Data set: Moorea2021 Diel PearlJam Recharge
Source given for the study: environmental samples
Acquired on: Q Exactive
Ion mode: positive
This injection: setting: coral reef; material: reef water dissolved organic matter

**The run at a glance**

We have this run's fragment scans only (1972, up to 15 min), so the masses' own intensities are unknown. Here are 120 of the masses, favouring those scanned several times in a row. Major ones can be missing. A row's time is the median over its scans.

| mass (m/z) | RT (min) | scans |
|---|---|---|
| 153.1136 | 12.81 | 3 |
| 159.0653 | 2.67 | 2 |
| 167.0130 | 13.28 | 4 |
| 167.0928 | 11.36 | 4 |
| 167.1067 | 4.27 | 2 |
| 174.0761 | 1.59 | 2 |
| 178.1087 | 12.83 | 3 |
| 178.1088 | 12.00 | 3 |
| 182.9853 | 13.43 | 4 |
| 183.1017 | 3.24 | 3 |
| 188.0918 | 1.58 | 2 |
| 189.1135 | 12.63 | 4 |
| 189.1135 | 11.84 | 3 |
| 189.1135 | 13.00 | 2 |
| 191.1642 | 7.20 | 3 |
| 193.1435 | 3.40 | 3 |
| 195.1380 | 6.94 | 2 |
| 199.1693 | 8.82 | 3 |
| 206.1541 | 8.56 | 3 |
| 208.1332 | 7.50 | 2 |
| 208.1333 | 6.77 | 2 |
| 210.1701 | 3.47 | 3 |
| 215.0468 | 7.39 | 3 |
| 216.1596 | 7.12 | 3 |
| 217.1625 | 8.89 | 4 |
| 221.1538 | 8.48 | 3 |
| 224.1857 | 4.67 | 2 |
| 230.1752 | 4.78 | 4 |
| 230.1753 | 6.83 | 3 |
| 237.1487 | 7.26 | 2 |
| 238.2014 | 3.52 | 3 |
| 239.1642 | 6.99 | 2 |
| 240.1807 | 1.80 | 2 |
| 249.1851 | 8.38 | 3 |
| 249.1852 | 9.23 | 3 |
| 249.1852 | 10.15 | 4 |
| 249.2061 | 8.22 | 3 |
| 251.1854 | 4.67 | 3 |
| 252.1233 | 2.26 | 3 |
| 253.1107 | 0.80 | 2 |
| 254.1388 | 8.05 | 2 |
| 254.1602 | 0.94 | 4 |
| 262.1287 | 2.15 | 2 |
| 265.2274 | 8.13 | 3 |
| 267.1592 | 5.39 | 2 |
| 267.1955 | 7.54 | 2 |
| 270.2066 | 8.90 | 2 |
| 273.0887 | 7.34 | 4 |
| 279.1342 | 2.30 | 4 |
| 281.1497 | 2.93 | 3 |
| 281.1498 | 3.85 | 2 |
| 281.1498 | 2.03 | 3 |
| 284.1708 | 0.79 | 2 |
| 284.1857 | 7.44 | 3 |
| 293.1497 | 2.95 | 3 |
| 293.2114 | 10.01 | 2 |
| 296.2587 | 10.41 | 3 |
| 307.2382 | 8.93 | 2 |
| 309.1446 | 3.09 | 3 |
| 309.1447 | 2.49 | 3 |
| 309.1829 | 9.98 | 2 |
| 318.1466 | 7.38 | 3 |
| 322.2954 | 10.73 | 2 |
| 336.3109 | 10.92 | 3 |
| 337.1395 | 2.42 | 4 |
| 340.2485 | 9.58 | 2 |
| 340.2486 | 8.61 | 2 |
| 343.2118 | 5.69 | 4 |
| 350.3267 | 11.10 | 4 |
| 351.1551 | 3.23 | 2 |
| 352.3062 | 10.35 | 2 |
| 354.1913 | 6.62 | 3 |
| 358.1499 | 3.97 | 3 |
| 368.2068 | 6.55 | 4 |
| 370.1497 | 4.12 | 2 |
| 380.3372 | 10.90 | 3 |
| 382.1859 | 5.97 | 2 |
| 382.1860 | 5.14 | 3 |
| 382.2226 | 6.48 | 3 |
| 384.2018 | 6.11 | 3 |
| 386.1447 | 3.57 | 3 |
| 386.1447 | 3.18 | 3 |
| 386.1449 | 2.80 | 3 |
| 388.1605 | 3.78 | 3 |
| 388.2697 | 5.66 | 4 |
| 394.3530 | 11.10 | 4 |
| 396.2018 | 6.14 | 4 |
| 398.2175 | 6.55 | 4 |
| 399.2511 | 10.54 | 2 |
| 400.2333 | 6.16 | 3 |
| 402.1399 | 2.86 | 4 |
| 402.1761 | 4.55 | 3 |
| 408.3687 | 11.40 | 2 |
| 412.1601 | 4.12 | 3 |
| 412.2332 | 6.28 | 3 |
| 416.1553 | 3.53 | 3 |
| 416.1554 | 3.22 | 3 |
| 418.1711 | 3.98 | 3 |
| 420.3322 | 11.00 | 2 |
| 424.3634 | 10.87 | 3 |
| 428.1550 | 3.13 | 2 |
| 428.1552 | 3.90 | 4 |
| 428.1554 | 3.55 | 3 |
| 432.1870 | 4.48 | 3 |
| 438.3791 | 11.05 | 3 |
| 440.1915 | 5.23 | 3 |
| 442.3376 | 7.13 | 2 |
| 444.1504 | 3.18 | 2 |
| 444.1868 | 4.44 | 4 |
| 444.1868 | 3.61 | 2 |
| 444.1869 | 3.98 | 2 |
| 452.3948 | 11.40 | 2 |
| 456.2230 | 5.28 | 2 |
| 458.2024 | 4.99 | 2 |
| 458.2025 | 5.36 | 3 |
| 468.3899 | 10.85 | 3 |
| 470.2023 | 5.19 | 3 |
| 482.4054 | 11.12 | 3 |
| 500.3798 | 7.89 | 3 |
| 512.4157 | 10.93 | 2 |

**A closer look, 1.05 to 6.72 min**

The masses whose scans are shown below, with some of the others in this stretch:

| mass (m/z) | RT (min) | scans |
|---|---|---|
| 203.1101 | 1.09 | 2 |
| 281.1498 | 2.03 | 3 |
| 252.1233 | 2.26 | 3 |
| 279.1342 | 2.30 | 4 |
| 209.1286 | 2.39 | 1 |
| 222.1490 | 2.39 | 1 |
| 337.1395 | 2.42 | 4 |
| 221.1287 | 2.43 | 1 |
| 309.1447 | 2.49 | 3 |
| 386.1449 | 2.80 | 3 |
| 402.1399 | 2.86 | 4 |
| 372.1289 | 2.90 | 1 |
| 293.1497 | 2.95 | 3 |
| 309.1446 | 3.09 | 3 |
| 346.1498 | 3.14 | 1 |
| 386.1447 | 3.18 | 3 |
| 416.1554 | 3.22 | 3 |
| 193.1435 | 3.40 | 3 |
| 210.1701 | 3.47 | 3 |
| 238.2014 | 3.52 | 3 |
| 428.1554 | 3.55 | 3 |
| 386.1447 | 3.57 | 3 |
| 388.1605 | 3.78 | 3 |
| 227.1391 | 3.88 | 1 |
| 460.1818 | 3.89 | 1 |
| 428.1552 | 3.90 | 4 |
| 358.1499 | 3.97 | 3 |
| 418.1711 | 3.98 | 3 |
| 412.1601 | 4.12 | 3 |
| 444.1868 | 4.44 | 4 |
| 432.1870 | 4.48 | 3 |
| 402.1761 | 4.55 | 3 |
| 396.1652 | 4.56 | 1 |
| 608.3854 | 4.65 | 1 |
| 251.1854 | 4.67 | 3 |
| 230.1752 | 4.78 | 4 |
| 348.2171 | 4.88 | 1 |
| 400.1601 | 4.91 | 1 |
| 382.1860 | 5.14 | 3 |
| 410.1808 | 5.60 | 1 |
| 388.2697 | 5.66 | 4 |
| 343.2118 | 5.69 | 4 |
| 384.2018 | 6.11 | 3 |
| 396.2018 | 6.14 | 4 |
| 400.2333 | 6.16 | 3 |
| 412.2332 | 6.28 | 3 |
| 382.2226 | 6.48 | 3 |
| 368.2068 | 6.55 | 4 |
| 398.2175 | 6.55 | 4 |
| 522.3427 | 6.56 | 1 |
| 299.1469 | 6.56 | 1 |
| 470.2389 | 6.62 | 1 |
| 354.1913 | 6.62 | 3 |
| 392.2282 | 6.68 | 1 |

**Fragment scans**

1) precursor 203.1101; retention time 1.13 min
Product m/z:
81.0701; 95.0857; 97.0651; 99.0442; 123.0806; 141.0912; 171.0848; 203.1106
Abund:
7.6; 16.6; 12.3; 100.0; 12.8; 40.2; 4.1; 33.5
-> Ion formula probably C10H19O2S+. (p = 0.82).
Peak assignments:
- 203.1106 C10H19O2S+ (precursor)
- 171.0848 C9H15OS+ (loss of CH4O)
- 141.0912 C8H13O2+ (loss of C2H6S)
- 123.0806 C8H11O+
- 99.0442 C5H7O2+
- 97.0651 C6H9O+
- 95.0857 C7H11+
- 81.0701 C6H9+

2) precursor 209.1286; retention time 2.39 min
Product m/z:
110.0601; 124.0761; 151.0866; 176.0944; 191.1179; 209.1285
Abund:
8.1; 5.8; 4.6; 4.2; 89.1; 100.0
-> The ion is C11H17N2O2+. (p = 0.99).
Peak assignments:
- 209.1285 C11H17N2O2+ (precursor)
- 191.1179 C11H15N2O+ (loss of H2O)
- 151.0866 C8H11N2O+ (loss of C3H6O)
- 124.0761 C7H10NO+ (loss of C4H7NO)
- 110.0601 C6H8NO+ (loss of C5H9NO)

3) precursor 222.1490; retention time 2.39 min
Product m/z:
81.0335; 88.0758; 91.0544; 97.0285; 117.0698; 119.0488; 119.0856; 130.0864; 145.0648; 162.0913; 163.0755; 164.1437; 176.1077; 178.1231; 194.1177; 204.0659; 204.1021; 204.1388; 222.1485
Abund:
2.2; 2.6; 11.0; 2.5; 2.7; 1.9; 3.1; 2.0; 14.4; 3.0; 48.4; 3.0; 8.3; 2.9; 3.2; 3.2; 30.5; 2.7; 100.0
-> The ion is C13H20NO2+. (p = 1.00).
Peak assignments:
- 222.1485 C13H20NO2+ (precursor)
- 204.1388 C13H18NO+ (loss of H2O)
- 194.1177 C11H16NO2+ (loss of C2H4)
- 178.1231 C11H16NO+ (loss of C2H4O)
- 176.1077 C11H14NO+ (loss of C2H6O)
- 164.1437 C11H18N+ (loss of C2H2O2)
- 163.0755 C10H11O2+ (loss of C3H9N)
- 162.0913 C10H12NO+ (loss of C3H8O)
- 145.0648 C10H9O+
- 130.0864 C6H12NO2+ (loss of C7H8)
- 119.0856 C9H11+
- 119.0488 C8H7O+
- 117.0698 C9H9+
- 97.0285 C5H5O2+
- 91.0544 C7H7+
- 88.0758 C4H10NO+
- 81.0335 C5H5O+

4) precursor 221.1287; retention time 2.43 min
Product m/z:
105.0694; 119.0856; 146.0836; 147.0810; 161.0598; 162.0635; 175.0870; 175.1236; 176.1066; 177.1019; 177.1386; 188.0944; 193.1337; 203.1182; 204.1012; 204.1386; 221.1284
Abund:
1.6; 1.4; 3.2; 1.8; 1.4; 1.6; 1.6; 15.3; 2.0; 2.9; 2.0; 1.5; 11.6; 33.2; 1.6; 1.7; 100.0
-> The ion is C12H17N2O2+. (p = 1.00).
Peak assignments:
- 221.1284 C12H17N2O2+ (precursor)
- 204.1012 C12H14NO2+ (loss of NH3)
- 203.1182 C12H15N2O+ (loss of H2O)
- 193.1337 C11H17N2O+ (loss of CO)
- 177.1386 C11H17N2+ (loss of CO2)
- 177.1019 C10H13N2O+ (loss of C2H4O)
- 176.1066 C11H14NO+ (loss of CH3NO)
- 175.1236 C11H15N2+ (loss of CH2O2)
- 175.0870 C10H11N2O+ (loss of C2H6O)
- 161.0598 C10H9O2+ (loss of C2H8N2)
- 147.0810 C10H11O+ (loss of C2H6N2O)
- 119.0856 C9H11+
- 105.0694 C8H9+

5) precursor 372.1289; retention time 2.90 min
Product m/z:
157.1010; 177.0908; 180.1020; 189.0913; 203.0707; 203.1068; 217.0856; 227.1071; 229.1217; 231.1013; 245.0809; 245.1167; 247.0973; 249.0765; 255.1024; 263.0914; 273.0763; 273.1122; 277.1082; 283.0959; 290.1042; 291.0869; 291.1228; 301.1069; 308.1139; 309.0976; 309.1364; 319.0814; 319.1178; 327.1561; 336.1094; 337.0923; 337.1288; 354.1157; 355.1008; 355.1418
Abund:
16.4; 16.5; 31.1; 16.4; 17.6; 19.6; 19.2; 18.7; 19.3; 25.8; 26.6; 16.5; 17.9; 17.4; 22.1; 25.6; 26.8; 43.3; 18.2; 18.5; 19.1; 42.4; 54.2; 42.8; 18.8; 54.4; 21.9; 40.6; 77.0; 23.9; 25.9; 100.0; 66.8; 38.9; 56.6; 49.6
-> The ion is C16H22NO9+. (p = 1.00).
Peak assignments:
- 337.0923 C16H17O8+ (loss of H2O + NH3)
- 319.0814 C16H15O7+ (loss of 2 H2O + NH3)
- 309.0976 C15H17O7+ (loss of CH5NO2)
- 308.1139 C15H18NO6+ (loss of CH2O2 + H2O)
- 291.0869 C15H15O6+
- 277.1082 C15H17O5+ (loss of CH5NO4)
- 273.0763 C15H13O5+
- 263.0914 C14H15O5+
- 249.0765 C13H13O5+
- 247.0973 C14H15O4+
- 245.1167 C15H17O3+
- 245.0809 C14H13O4+
- 231.1013 C14H15O3+
- 229.1217 C15H17O2+
- 227.1071 C15H15O2+
- 217.0856 C13H13O3+
- 203.1068 C13H15O2+
- 203.0707 C12H11O3+
- 189.0913 C12H13O2+
- 180.1020 C10H14NO2+
- 177.0908 C11H13O2+
- 157.1010 C12H13+

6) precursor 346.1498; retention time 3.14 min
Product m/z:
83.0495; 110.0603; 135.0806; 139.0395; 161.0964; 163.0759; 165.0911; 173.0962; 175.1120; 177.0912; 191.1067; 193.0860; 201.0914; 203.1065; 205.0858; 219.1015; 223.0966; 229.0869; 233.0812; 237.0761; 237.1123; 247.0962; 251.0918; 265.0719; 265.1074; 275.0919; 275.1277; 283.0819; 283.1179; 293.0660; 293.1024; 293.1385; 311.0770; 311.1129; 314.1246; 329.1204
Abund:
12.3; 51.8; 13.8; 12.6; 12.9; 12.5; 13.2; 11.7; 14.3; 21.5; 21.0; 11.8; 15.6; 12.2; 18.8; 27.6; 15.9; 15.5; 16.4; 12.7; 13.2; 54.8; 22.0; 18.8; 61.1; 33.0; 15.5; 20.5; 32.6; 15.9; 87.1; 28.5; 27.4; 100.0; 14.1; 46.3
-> The ion is C15H24NO8+. (p = 1.00).
Peak assignments:
- 314.1246 C14H20NO7+ (loss of CH4O)
- 311.1129 C15H19O7+ (loss of H2O + NH3)
- 293.1024 C15H17O6+ (loss of 2 H2O + NH3)
- 283.1179 C14H19O6+ (loss of CH5NO2)
- 283.0819 C13H15O7+
- 275.0919 C15H15O5+
- 265.1074 C14H17O5+
- 265.0719 C13H13O6+
- 251.0918 C13H15O5+
- 247.0962 C14H15O4+
- 237.1123 C13H17O4+
- 237.0761 C12H13O5+
- 233.0812 C13H13O4+
- 229.0869 C14H13O3+
- 223.0966 C12H15O4+
- 219.1015 C13H15O3+
- 205.0858 C12H13O3+
- 203.1065 C13H15O2+
- 201.0914 C13H13O2+
- 193.0860 C11H13O3+
- 191.1067 C12H15O2+
- 177.0912 C11H13O2+
- 175.1120 C12H15O+
- 173.0962 C12H13O+
- 165.0911 C10H13O2+
- 163.0759 C10H11O2+
- 161.0964 C11H13O+
- 139.0395 C7H7O3+
- 135.0806 C9H11O+
- 83.0495 C5H7O+

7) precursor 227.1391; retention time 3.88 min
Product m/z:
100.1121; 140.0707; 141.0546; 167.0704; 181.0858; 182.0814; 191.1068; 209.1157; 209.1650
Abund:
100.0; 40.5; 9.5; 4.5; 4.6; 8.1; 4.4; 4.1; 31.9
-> The ion is C11H19N2O3+. (p = 0.99).
Peak assignments:
- 182.0814 C9H12NO3+ (loss of C2H7N)
- 181.0858 C10H13O3+ (loss of CH6N2)
- 167.0704 C9H11O3+ (loss of C2H8N2)
- 141.0546 C7H9O3+ (loss of C4H10N2)
- 140.0707 C7H10NO2+ (loss of C4H9NO)
- 100.1121 C6H14N+

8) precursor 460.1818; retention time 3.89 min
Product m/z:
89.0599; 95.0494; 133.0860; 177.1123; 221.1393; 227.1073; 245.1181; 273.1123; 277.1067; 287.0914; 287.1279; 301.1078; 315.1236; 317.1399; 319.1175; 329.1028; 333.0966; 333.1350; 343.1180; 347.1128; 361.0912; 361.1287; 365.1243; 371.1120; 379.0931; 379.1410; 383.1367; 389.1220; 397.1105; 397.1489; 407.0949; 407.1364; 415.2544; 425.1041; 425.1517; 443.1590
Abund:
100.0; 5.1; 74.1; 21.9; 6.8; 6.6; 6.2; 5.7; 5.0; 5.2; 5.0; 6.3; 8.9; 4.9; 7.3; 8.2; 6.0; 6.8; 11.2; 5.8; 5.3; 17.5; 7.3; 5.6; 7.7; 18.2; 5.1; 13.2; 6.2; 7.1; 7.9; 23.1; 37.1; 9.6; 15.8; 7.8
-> Ion C20H30NO11+, likely [M+NH4]+ of C20H26O11; structure open. (p = 0.94).
Peak assignments:
- 397.1489 C19H25O9+ (loss of CH5NO2)
- 371.1120 C20H19O7+
- 365.1243 C18H21O8+
- 361.1287 C19H21O7+
- 361.0912 C18H17O8+
- 347.1128 C18H19O7+
- 343.1180 C19H19O6+
- 333.0966 C17H17O7+
- 329.1028 C18H17O6+
- 319.1175 C17H19O6+
- 315.1236 C18H19O5+
- 301.1078 C17H17O5+
- 287.1279 C17H19O4+
- 277.1067 C15H17O5+
- 245.1181 C15H17O3+
- 227.1073 C15H15O2+
- 221.1393 C10H21O5+
- 177.1123 C8H17O4+
- 133.0860 C6H13O3+
- 95.0494 C6H7O+
- 89.0599 C4H9O2+
Ranked candidates for C20H26O11 [M+NH4]+:
- 9% Yadanziolide B, CC1=CC(=O)C(O)C2(C)C1C(O)C1OC(=O)C(O)C3(O)C4(CO)OCC13C2C(O)C4O
- 5% Pasakbumin D, CC1=CC(=O)C(O)C2(C)C1CC1OC(=O)C(O)C3(O)C(O)(CO)C(O)C4(O)OCC13C42
- 86% not listed

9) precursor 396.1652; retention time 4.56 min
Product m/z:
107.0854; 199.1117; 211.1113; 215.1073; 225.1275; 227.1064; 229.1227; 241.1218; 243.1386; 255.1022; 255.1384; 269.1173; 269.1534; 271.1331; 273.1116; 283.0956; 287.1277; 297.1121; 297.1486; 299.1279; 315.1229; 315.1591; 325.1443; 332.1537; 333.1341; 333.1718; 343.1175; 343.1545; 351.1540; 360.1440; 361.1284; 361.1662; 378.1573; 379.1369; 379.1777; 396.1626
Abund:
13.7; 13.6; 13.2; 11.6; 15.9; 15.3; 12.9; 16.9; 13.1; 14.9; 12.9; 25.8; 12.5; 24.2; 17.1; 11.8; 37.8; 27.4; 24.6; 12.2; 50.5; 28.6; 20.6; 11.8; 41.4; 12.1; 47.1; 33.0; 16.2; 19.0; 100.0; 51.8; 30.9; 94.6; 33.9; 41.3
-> Ion C19H26NO8+, likely [M+NH4]+ of C19H22O8; structure open. (p = 0.88).
Peak assignments:
- 396.1626 C19H26NO8+ (precursor)
- 361.1284 C19H21O7+ (loss of H2O + NH3)
- 360.1440 C19H22NO6+ (loss of 2 H2O)
- 343.1175 C19H19O6+ (loss of 2 H2O + NH3)
- 333.1341 C18H21O6+ (loss of CH5NO2)
- 315.1229 C18H19O5+
- 299.1279 C18H19O4+
- 297.1121 C18H17O4+
- 287.1277 C17H19O4+
- 273.1116 C16H17O4+
- 271.1331 C17H19O3+
- 269.1534 C18H21O2+
- 269.1173 C17H17O3+
- 255.1384 C17H19O2+
- 255.1022 C16H15O3+
- 243.1386 C16H19O2+
- 241.1218 C16H17O2+
- 229.1227 C15H17O2+
- 227.1064 C15H15O2+
- 225.1275 C16H17O+
- 215.1073 C14H15O2+
- 211.1113 C15H15O+
- 199.1117 C14H15O+
- 107.0854 C8H11+

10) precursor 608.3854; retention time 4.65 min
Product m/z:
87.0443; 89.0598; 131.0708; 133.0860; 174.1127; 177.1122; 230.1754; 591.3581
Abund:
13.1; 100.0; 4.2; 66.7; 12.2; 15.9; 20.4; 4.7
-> The ion is C26H58NO14+. (p = 0.99). Likely class: Organooxygen compounds.
Peak assignments:
- 591.3581 C26H55O14+ (loss of NH3)
- 230.1754 C12H24NO3+
- 177.1122 C8H17O4+
- 174.1127 C8H16NO3+
- 133.0860 C6H13O3+
- 131.0708 C6H11O3+
- 89.0598 C4H9O2+
- 87.0443 C4H7O2+

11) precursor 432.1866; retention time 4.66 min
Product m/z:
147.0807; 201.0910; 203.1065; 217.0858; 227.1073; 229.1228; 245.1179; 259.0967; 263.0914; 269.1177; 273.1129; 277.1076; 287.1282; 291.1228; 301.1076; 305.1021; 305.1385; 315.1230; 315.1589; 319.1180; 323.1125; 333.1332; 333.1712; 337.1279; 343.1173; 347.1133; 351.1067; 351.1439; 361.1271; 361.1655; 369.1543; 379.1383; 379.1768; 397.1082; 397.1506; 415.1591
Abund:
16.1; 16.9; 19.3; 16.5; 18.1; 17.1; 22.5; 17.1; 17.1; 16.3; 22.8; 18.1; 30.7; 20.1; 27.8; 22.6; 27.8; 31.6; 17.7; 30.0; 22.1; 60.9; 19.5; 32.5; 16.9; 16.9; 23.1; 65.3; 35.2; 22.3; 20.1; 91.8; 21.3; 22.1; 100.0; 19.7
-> Ion C19H30NO10+, likely [M+NH4]+ of C19H26O10; structure open. (p = 0.90).
Peak assignments:
- 415.1591 C19H27O10+ (loss of NH3)
- 397.1506 C19H25O9+ (loss of H2O + NH3)
- 379.1383 C19H23O8+ (loss of 2 H2O + NH3)
- 369.1543 C18H25O8+ (loss of CH5NO2)
- 351.1439 C18H23O7+
- 351.1067 C17H19O8+
- 347.1133 C18H19O7+
- 343.1173 C19H19O6+
- 337.1279 C17H21O7+
- 333.1332 C18H21O6+
- 323.1125 C16H19O7+
- 319.1180 C17H19O6+
- 315.1230 C18H19O5+
- 305.1385 C17H21O5+
- 305.1021 C16H17O6+
- 301.1076 C17H17O5+
- 291.1228 C16H19O5+
- 287.1282 C17H19O4+
- 273.1129 C16H17O4+
- 269.1177 C17H17O3+
- 229.1228 C15H17O2+
- 227.1073 C15H15O2+
- 217.0858 C13H13O3+
- 203.1065 C13H15O2+
- 201.0910 C13H13O2+
- 147.0807 C10H11O+

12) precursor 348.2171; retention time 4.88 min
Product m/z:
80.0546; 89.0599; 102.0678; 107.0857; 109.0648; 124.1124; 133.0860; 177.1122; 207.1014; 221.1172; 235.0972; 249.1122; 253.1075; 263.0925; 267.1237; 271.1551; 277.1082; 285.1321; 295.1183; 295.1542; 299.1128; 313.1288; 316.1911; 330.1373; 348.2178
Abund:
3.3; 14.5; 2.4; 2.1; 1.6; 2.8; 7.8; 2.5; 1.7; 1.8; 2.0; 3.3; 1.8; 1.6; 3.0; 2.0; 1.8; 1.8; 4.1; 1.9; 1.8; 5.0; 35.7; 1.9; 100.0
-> The ion is C20H30NO4+. (p = 0.99).
Peak assignments:
- 348.2178 C20H30NO4+ (precursor)
- 316.1911 C19H26NO3+ (loss of CH4O)
- 249.1122 C14H17O4+ (loss of C6H13N)
- 235.0972 C13H15O4+
- 221.1172 C13H17O3+
- 207.1014 C12H15O3+
- 124.1124 C8H14N+
- 109.0648 C7H9O+
- 107.0857 C8H11+

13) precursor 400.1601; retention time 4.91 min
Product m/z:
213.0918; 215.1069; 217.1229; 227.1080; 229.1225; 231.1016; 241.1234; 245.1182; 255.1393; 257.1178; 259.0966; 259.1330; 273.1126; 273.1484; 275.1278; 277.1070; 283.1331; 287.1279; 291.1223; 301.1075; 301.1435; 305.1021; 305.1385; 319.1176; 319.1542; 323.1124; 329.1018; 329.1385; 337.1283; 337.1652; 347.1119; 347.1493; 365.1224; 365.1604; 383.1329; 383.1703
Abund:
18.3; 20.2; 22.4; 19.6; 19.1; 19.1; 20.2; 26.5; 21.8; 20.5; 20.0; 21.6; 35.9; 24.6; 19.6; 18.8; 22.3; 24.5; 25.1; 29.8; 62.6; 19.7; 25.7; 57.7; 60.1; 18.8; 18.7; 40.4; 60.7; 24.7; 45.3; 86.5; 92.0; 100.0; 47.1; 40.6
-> Ion C18H26NO9+, likely [M+NH4]+ of C18H22O9; structure open. (p = 0.97).
Peak assignments:
- 383.1329 C18H23O9+ (loss of NH3)
- 365.1224 C18H21O8+ (loss of H2O + NH3)
- 347.1119 C18H19O7+ (loss of 2 H2O + NH3)
- 337.1283 C17H21O7+ (loss of CH5NO2)
- 329.1018 C18H17O6+
- 323.1124 C16H19O7+ (loss of C2H7NO2)
- 319.1176 C17H19O6+
- 305.1385 C17H21O5+ (loss of CH5NO4)
- 305.1021 C16H17O6+
- 301.1075 C17H17O5+
- 291.1223 C16H19O5+
- 287.1279 C17H19O4+
- 277.1070 C15H17O5+
- 275.1278 C16H19O4+
- 273.1484 C17H21O3+
- 273.1126 C16H17O4+
- 259.1330 C16H19O3+
- 259.0966 C15H15O4+
- 257.1178 C16H17O3+
- 245.1182 C15H17O3+
- 241.1234 C16H17O2+
- 231.1016 C14H15O3+
- 229.1225 C15H17O2+
- 217.1229 C14H17O2+
- 215.1069 C14H15O2+
- 213.0918 C14H13O2+

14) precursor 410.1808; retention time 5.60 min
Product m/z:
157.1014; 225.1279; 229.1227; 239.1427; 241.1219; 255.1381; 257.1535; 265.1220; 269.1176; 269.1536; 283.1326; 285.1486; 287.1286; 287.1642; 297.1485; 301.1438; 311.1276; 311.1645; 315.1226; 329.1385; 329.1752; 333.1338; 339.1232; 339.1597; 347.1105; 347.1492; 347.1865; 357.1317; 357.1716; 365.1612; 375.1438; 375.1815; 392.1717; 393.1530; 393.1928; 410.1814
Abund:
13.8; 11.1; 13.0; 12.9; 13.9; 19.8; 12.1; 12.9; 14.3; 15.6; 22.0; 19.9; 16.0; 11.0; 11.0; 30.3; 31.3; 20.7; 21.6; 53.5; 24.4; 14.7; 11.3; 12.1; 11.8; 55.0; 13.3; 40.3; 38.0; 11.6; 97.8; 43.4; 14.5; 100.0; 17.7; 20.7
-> Ion C20H28NO8+, likely [M+NH4]+ of C20H24O8; structure open. (p = 0.94).
Peak assignments:
- 410.1814 C20H28NO8+ (precursor)
- 392.1717 C20H26NO7+ (loss of H2O)
- 375.1438 C20H23O7+ (loss of H2O + NH3)
- 347.1492 C19H23O6+ (loss of CH5NO2)
- 339.1232 C20H19O5+
- 333.1338 C18H21O6+ (loss of C2H7NO2)
- 329.1385 C19H21O5+
- 315.1226 C18H19O5+
- 311.1276 C19H19O4+
- 301.1438 C18H21O4+
- 297.1485 C19H21O3+
- 287.1642 C18H23O3+
- 287.1286 C17H19O4+
- 285.1486 C18H21O3+
- 283.1326 C18H19O3+
- 269.1536 C18H21O2+
- 269.1176 C17H17O3+
- 265.1220 C18H17O2+
- 257.1535 C17H21O2+
- 255.1381 C17H19O2+
- 241.1219 C16H17O2+
- 239.1427 C17H19O+
- 229.1227 C15H17O2+
- 225.1279 C16H17O+
- 157.1014 C12H13+

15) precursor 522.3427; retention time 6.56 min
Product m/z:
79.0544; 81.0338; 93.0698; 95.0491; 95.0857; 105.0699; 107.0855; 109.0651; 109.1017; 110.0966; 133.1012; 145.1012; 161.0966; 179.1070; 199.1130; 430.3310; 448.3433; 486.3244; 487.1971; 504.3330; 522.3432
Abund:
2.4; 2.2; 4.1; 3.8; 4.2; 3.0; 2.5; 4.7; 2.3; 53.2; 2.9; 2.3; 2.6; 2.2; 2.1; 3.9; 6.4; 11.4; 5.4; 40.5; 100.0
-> The ion is C29H48NO7+. (p = 1.00).
Peak assignments:
- 522.3432 C29H48NO7+ (precursor)
- 504.3330 C29H46NO6+ (loss of H2O)
- 448.3433 C27H46NO4+ (loss of C2H2O3)
- 430.3310 C27H44NO3+ (loss of C2H4O4)
- 179.1070 C11H15O2+
- 161.0966 C11H13O+
- 145.1012 C11H13+
- 133.1012 C10H13+
- 110.0966 C7H12N+
- 109.1017 C8H13+
- 109.0651 C7H9O+
- 107.0855 C8H11+
- 105.0699 C8H9+
- 95.0857 C7H11+
- 95.0491 C6H7O+
- 93.0698 C7H9+
- 81.0338 C5H5O+
- 79.0544 C6H7+

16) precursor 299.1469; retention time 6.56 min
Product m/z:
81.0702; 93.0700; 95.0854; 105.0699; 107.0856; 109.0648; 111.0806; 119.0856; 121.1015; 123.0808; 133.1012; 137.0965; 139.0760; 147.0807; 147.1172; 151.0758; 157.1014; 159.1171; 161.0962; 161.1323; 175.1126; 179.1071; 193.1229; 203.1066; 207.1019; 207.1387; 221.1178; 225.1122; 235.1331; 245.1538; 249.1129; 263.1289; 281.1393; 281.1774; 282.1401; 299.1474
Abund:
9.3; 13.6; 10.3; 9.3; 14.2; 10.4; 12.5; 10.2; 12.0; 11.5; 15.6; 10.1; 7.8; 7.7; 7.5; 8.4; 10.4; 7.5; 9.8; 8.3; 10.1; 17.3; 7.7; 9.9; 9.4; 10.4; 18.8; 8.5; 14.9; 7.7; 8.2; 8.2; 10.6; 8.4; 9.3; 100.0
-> Ion C13H24NaO6+, likely [M+Na]+ of C13H24O6; structure open. This ion alone may not settle the call. (p = 0.91).
Peak assignments:
- 299.1474 C13H24NaO6+ (precursor)
- 225.1122 C12H17O4+
- 221.1178 C13H17O3+
- 207.1387 C13H19O2+
- 207.1019 C12H15O3+
- 203.1066 C13H15O2+
- 193.1229 C12H17O2+
- 179.1071 C11H15O2+
- 175.1126 C12H15O+
- 161.1323 C12H17+
- 161.0962 C11H13O+
- 159.1171 C12H15+
- 157.1014 C12H13+
- 151.0758 C9H11O2+
- 147.1172 C11H15+
- 147.0807 C10H11O+
- 139.0760 C8H11O2+
- 137.0965 C9H13O+
- 133.1012 C10H13+
- 123.0808 C8H11O+
- 121.1015 C9H13+
- 119.0856 C9H11+
- 111.0806 C7H11O+
- 109.0648 C7H9O+
- 107.0856 C8H11+
- 105.0699 C8H9+
- 95.0854 C7H11+
- 93.0700 C7H9+
- 81.0702 C6H9+

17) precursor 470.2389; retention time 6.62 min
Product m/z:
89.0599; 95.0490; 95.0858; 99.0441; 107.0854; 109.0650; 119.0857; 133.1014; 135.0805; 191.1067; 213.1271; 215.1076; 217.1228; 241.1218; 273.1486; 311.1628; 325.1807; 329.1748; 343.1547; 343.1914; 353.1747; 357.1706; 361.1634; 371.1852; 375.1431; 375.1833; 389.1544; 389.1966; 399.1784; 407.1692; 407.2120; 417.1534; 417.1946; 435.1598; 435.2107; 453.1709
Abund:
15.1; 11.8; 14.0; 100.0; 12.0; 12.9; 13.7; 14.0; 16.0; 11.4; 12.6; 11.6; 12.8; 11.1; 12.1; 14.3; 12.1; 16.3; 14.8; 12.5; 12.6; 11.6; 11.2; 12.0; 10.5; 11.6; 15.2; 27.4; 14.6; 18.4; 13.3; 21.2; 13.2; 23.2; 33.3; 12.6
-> Ion C23H36NO9+, likely [M+NH4]+ of C23H32O9; structure open. (p = 0.92).
Peak assignments:
- 407.1692 C21H27O8+
- 389.1966 C22H29O6+
- 375.1431 C20H23O7+
- 371.1852 C22H27O5+
- 357.1706 C21H25O5+
- 353.1747 C22H25O4+
- 343.1914 C21H27O4+
- 343.1547 C20H23O5+
- 329.1748 C20H25O4+
- 325.1807 C21H25O3+
- 273.1486 C17H21O3+
- 241.1218 C16H17O2+
- 217.1228 C14H17O2+
- 215.1076 C14H15O2+
- 213.1271 C15H17O+
- 191.1067 C12H15O2+
- 135.0805 C9H11O+
- 133.1014 C10H13+
- 119.0857 C9H11+
- 109.0650 C7H9O+
- 107.0854 C8H11+
- 99.0441 C5H7O2+
- 95.0858 C7H11+
- 95.0490 C6H7O+
- 89.0599 C4H9O2+

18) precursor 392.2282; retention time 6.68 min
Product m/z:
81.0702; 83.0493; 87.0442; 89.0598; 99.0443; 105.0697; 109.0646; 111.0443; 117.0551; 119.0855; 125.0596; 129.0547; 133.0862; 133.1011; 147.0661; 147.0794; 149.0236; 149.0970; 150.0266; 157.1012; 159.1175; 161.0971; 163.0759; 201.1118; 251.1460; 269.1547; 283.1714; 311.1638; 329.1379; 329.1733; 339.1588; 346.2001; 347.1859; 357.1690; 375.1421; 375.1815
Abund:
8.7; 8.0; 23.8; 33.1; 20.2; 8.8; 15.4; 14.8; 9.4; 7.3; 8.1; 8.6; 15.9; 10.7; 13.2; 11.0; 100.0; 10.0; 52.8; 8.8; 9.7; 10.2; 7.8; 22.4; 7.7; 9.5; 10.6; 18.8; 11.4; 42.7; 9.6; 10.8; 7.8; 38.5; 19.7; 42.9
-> Ion formula probably C18H34NO8+. (p = 0.51).
Peak assignments:
- 201.1118 C10H17O4+
- 163.0759 C10H11O2+
- 161.0971 C11H13O+
- 159.1175 C12H15+
- 157.1012 C12H13+
- 149.0970 C10H13O+
- 149.0236 C8H5O3+
- 147.0661 C6H11O4+
- 133.1011 C10H13+
- 133.0862 C6H13O3+
- 129.0547 C6H9O3+
- 125.0596 C7H9O2+
- 119.0855 C9H11+
- 117.0551 C5H9O3+
- 111.0443 C6H7O2+
- 109.0646 C7H9O+
- 105.0697 C8H9+
- 99.0443 C5H7O2+
- 89.0598 C4H9O2+
- 87.0442 C4H7O2+
- 83.0493 C5H7O+
- 81.0702 C6H9+

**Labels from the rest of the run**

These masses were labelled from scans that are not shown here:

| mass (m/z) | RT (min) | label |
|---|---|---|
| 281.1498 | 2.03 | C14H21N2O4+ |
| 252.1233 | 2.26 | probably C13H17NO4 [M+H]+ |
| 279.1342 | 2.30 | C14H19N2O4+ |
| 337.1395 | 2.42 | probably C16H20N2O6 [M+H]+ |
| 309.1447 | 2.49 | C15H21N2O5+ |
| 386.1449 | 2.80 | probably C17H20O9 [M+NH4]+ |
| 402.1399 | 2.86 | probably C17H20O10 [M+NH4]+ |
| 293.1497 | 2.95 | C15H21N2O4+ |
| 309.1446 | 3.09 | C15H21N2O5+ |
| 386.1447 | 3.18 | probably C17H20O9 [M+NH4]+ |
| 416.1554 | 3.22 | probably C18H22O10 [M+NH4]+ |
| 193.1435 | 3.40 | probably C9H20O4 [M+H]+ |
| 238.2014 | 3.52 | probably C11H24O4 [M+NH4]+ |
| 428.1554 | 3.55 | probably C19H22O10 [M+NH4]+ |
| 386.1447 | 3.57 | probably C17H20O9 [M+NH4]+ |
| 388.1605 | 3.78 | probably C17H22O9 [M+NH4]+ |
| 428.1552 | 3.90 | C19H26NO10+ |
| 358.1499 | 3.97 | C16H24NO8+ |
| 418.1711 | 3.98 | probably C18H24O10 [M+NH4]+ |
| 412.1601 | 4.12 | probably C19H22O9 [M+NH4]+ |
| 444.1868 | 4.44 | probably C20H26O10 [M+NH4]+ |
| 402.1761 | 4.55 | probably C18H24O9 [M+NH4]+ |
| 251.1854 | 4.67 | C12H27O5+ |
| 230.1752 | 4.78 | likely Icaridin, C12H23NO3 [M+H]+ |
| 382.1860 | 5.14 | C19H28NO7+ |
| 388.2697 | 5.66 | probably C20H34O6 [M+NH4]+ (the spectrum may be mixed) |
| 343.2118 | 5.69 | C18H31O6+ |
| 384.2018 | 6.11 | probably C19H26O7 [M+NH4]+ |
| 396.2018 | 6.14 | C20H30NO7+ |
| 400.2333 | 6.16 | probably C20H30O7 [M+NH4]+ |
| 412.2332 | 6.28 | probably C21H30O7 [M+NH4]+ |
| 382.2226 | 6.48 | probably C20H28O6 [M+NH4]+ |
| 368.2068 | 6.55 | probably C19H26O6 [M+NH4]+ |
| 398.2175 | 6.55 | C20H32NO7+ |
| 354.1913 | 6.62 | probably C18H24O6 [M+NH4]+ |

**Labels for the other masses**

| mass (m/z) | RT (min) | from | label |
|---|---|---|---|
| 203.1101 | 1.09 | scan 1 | tentatively C10H19O2S+ |
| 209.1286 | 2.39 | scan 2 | C11H17N2O2+ |
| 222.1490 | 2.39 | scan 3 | C13H20NO2+ |
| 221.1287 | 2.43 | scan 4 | C12H17N2O2+ |
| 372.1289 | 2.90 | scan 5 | C16H22NO9+ |
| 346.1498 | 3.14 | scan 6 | C15H24NO8+ |
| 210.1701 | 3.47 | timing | probably [M+NH4]+ of the molecule that gives 193.1435 (C9H20O4) |
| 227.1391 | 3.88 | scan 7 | C11H19N2O3+ |
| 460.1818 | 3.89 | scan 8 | probably C20H26O11 [M+NH4]+ |
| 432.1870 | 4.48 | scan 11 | probably C19H26O10 [M+NH4]+ |
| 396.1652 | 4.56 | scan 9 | probably C19H22O8 [M+NH4]+ |
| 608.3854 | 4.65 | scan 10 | C26H58NO14+ |
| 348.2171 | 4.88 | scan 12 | C20H30NO4+ |
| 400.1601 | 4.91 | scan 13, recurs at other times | probably C18H22O9 [M+NH4]+ (perhaps background, or a peak's tail) |
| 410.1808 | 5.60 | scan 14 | probably C20H24O8 [M+NH4]+ |
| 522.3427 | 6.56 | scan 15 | C29H48NO7+ |
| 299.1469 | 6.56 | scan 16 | probably C13H24O6 [M+Na]+ |
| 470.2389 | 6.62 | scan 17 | probably C23H32O9 [M+NH4]+ |
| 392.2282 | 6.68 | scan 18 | tentatively C18H34NO8+ |

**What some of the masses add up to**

- At 3.40 min, 2 masses probably come from one molecule, C9H20O4: 193.1435 [M+H]+ and 210.1701 [M+NH4]+.